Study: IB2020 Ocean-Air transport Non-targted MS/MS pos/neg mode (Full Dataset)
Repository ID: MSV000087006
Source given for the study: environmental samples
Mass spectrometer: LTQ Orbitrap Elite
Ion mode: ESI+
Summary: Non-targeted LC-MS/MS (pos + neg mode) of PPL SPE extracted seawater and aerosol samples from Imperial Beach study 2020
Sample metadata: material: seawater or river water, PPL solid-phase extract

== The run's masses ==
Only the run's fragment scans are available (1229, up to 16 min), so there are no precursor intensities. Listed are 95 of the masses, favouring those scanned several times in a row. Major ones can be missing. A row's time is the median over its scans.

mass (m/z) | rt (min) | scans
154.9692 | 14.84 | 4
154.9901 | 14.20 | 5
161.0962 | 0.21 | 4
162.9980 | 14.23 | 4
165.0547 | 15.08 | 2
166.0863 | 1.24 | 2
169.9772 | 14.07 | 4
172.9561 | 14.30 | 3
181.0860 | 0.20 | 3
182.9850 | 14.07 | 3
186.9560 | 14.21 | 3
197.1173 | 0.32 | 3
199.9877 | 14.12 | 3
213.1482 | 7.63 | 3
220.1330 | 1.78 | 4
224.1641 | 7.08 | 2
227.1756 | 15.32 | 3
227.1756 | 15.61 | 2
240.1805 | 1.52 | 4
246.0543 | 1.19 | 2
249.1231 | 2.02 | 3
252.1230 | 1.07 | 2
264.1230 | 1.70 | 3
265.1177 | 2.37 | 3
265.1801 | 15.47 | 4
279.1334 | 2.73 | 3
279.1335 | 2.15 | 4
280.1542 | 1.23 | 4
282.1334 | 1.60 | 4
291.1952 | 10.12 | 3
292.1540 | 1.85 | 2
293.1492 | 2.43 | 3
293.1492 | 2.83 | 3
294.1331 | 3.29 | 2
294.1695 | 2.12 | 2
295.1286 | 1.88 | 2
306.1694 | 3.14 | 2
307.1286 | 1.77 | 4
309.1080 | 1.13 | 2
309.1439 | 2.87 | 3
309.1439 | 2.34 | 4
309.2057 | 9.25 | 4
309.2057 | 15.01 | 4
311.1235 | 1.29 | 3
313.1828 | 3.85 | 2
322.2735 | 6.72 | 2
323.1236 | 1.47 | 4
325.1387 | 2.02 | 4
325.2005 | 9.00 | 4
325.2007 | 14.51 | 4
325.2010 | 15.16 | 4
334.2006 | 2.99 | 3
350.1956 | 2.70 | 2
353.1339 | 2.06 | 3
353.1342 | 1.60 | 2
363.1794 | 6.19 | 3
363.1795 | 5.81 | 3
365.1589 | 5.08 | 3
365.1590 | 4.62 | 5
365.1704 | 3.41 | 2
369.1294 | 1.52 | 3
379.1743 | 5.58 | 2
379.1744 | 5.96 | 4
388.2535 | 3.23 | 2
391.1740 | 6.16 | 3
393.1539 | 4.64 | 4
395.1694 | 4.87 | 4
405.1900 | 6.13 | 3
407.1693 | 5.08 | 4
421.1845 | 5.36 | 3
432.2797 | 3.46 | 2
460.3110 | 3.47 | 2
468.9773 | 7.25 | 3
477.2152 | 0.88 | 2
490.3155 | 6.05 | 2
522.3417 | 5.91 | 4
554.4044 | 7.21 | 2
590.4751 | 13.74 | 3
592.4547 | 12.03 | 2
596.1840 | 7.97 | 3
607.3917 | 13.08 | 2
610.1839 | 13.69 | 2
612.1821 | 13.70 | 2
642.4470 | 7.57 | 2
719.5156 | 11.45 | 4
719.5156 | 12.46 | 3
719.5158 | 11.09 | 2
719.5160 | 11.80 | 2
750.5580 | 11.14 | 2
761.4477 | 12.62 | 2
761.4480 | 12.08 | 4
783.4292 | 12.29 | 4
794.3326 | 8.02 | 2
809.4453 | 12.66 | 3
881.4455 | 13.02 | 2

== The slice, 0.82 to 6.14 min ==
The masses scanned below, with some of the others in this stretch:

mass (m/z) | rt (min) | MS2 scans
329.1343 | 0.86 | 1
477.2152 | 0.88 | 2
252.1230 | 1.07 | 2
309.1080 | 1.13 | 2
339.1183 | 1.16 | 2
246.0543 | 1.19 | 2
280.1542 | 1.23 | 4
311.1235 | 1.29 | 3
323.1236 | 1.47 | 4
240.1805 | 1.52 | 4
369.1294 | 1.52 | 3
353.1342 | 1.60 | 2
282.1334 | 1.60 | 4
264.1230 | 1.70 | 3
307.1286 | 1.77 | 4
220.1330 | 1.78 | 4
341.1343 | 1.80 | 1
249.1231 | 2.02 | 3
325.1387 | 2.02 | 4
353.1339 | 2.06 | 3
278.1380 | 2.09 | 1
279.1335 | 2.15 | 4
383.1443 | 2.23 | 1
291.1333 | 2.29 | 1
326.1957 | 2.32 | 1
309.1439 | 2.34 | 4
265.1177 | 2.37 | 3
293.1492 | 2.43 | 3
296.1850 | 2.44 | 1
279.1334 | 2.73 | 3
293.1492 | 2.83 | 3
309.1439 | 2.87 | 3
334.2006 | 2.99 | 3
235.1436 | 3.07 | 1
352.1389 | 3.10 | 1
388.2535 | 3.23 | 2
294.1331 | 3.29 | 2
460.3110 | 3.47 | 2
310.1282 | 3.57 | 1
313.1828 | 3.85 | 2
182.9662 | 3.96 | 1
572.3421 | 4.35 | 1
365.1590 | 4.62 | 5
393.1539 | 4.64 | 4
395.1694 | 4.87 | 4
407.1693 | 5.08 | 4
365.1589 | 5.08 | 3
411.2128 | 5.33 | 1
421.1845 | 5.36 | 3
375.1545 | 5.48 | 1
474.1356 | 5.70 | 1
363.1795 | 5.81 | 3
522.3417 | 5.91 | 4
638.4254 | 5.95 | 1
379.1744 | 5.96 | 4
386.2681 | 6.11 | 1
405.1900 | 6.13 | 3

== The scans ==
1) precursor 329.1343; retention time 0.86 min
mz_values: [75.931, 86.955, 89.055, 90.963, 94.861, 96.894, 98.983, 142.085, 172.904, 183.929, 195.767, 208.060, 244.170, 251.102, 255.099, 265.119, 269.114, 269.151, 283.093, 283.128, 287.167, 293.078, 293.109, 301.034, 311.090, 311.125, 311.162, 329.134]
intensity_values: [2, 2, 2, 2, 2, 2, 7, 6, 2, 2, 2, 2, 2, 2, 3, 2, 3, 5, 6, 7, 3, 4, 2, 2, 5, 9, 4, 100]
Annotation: Tentative composition C14H21N2O7+. This scan alone may not settle the call.

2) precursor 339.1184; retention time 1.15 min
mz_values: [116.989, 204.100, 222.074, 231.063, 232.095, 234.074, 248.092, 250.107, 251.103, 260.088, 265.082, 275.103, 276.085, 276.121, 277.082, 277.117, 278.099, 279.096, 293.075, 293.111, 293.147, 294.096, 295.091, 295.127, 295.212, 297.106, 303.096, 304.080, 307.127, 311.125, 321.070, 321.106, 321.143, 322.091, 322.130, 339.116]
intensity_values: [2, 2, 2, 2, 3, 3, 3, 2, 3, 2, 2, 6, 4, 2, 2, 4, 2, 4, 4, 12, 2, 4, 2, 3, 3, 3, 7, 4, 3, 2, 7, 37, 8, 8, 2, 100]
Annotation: Ion C15H19N2O7+, likely [M+H]+ of C15H18N2O7; structure open.

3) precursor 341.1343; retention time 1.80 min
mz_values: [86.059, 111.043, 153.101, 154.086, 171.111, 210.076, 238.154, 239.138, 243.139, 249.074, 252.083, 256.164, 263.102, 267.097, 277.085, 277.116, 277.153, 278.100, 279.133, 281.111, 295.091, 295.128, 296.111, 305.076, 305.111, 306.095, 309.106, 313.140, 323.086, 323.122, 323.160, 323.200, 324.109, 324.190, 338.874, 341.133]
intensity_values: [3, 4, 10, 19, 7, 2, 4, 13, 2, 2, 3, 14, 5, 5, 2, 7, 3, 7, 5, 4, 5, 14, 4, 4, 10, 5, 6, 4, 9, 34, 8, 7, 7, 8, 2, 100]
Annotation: The ion is C15H21N2O7+.

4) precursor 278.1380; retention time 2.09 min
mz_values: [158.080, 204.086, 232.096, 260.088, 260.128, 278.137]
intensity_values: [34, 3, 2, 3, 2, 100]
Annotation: Tentative composition C15H20NO4+.

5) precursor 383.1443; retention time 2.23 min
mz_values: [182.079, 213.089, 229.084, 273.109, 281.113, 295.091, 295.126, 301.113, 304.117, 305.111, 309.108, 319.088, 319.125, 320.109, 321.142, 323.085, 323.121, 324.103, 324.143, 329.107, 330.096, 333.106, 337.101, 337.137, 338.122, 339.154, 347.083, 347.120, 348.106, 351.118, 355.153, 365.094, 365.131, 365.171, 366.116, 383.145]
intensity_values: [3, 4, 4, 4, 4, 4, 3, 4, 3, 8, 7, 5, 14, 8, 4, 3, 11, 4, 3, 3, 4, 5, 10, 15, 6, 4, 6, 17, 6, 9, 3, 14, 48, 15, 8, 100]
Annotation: Tentative composition C17H23N2O8+. Another ion of the same compound would help confirm this.

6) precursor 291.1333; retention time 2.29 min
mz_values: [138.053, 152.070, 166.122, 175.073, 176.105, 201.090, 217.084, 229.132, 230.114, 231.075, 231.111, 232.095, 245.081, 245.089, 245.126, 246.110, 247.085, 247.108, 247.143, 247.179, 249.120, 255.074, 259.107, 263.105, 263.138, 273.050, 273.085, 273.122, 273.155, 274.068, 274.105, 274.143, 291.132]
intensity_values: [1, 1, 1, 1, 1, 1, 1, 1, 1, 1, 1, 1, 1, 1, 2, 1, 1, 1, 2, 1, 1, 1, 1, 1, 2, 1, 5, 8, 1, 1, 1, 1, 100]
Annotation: The ion is C15H19N2O4+.

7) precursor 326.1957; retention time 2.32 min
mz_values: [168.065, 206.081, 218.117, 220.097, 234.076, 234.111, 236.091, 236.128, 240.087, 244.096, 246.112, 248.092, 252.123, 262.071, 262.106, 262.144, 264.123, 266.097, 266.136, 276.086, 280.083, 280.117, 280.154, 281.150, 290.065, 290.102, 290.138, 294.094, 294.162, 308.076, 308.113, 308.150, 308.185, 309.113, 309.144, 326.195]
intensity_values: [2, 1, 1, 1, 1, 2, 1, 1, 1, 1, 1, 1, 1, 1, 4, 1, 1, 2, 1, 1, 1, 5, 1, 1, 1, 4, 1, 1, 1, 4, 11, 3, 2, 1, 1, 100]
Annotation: Reads as calcium adduct ion (CaC11H32N3O5+).

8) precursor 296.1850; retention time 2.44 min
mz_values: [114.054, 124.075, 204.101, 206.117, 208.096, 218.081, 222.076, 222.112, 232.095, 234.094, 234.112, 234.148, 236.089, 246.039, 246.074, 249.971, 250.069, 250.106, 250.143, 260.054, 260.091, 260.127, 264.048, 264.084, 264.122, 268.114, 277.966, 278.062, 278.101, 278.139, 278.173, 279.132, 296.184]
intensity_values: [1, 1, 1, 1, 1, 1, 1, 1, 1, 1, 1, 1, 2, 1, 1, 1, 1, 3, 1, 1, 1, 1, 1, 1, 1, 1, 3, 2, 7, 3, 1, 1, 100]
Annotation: Tentative composition C16H26NO4+. This scan alone may not settle the call.

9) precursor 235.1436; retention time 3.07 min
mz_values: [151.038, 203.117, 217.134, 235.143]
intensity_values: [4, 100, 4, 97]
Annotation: Tentative composition C13H19N2O2+.

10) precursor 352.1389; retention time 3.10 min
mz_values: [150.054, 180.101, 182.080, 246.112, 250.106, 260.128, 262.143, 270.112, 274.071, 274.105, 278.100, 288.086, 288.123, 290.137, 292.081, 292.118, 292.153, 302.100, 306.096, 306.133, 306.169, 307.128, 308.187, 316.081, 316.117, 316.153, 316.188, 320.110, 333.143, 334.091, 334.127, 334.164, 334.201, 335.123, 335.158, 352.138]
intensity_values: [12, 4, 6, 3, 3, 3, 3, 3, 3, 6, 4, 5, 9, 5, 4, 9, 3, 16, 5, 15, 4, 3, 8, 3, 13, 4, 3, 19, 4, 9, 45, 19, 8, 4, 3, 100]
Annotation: Tentative composition C17H22NO7+. The call may need more than this one scan.

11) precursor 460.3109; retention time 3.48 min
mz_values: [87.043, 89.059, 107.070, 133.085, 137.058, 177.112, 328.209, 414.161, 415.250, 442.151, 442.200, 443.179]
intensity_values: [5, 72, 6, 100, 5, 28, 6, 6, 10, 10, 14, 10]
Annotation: Ion C20H46NO10+, likely [M+NH4]+ of C20H42O10; structure open.
Ranked candidates for C20H42O10 [M+NH4]+:
  OCCOCCOCCOCCOCCCCOCCOCCOCCOCCO (48%)
  PEG-10EO, CCOCCOCCOCCOCCOCCOCCOCCOCCOCCO (8%)
  not listed (44%)

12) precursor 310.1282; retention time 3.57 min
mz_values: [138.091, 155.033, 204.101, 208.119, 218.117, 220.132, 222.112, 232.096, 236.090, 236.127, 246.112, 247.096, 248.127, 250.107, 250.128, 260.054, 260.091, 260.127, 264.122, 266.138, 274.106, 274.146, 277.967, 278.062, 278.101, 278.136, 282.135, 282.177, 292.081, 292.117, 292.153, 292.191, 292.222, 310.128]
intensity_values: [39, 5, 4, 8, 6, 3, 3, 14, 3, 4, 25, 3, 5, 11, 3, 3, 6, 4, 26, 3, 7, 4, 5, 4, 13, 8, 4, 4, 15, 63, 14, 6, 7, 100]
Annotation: The ion is C15H20NO6+.

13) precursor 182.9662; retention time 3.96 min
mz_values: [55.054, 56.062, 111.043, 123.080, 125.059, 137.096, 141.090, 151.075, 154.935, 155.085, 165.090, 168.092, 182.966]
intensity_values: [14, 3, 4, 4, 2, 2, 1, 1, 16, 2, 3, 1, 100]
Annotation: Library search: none. No formula scored well. Losses from the precursor: C2H4 to 154.935.

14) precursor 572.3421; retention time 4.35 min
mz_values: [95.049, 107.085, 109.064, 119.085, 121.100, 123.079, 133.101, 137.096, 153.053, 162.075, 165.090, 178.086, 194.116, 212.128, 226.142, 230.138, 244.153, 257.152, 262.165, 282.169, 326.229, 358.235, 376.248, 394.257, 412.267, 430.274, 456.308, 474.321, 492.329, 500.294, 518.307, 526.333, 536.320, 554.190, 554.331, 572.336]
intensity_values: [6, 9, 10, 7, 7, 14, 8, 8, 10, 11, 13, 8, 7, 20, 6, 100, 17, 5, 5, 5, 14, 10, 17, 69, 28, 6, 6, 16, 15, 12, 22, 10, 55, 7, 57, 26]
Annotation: Tentative composition C29H50NO10+.

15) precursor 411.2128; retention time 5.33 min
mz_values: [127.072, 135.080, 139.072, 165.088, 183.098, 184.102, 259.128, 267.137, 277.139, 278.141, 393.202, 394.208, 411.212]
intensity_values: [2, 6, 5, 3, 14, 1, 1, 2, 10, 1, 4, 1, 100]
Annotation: Ion C21H27N6O3+, likely [M+H]+ of C21H26N6O3; structure open.
Ranked candidates for C21H26N6O3 [M+H]+:
  CC(C)(c1ccc(O)cc1)c1ccc(OCC(O)CNc2nc(N)nc(N)n2)cc1 (in silico) (21%)
  not listed (79%)

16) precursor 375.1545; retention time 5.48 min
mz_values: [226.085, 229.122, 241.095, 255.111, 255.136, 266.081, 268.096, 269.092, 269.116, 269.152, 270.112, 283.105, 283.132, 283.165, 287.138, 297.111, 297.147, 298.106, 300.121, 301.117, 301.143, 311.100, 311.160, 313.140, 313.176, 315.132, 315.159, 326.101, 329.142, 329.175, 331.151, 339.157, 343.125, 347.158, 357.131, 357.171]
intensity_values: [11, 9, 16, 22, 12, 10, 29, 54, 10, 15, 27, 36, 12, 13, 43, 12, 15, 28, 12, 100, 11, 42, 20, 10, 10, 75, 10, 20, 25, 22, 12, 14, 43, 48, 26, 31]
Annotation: Ion C19H23N2O6+, likely [M+H]+ of C19H22N2O6; structure open.

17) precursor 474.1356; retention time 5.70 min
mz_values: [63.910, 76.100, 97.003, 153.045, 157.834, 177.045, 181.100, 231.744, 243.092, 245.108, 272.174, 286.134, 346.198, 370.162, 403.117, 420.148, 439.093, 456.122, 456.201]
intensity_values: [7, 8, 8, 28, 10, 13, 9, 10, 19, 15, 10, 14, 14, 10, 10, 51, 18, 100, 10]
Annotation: Formula C20H18ClF2N9O ([M+H]+), rings plus double bonds: 15. No structure assigned.

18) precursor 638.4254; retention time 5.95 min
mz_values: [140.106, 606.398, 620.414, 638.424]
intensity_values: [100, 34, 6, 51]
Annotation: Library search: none. No formula scored well. Losses from the precursor: CH4O to 606.398. Small ions: 140.106 C8H14NO+.

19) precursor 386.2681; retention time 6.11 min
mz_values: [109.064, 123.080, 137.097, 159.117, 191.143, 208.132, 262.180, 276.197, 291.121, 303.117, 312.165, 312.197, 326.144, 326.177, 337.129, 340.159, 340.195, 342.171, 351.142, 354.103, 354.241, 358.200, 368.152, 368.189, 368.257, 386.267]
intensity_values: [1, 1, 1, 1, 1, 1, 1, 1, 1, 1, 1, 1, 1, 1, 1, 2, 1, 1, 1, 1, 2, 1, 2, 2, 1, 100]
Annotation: Tentative composition C24H36NO3+.

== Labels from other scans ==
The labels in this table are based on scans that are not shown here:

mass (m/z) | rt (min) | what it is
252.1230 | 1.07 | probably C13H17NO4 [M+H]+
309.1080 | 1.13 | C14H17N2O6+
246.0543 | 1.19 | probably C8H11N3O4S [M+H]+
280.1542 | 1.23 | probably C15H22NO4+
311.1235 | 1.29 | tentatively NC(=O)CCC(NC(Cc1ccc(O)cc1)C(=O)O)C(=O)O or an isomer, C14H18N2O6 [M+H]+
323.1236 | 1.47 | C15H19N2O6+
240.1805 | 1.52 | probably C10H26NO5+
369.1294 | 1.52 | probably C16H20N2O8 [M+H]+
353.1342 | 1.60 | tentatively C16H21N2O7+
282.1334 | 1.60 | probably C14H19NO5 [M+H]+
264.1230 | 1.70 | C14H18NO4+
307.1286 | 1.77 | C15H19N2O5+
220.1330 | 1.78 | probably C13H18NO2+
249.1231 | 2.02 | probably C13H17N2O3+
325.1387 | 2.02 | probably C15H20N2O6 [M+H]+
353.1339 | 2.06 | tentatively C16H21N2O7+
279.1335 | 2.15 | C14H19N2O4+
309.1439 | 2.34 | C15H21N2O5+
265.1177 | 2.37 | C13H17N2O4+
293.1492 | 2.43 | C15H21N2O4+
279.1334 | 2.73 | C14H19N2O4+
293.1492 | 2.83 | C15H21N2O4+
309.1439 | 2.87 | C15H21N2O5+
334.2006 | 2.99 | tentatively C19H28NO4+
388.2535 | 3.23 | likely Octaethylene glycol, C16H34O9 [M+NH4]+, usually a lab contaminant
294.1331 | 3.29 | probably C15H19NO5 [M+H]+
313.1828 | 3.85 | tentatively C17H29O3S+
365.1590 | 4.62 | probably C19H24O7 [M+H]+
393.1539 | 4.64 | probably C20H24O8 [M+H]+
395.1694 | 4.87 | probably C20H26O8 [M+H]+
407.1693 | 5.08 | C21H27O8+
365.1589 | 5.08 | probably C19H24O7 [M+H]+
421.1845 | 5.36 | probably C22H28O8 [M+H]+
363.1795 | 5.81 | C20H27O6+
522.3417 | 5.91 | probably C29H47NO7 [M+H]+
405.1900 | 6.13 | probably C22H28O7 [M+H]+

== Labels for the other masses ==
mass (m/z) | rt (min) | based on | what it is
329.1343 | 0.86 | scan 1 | tentatively C14H21N2O7+
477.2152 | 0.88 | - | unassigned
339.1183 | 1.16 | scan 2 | probably C15H18N2O7 [M+H]+
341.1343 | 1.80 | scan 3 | C15H21N2O7+
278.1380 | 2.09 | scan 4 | tentatively C15H20NO4+
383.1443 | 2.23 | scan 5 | tentatively C17H23N2O8+
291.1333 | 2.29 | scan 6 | C15H19N2O4+
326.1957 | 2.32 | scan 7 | probably a calcium adduct ion
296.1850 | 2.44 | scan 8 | tentatively C16H26NO4+
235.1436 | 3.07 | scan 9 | tentatively C13H19N2O2+
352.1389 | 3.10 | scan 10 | tentatively C17H22NO7+
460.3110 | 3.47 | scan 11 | probably C20H42O10 [M+NH4]+, in a PEG-type series, so probably a contaminant
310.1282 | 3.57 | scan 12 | C15H20NO6+
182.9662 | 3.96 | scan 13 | unassigned
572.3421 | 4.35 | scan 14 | tentatively C29H50NO10+
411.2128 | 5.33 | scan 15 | probably C21H26N6O3 [M+H]+
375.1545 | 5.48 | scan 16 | probably C19H22N2O6 [M+H]+
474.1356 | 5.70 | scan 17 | probably C20H18ClF2N9O [M+H]+
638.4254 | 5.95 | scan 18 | unassigned
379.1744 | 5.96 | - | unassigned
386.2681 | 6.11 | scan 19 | tentatively C24H36NO3+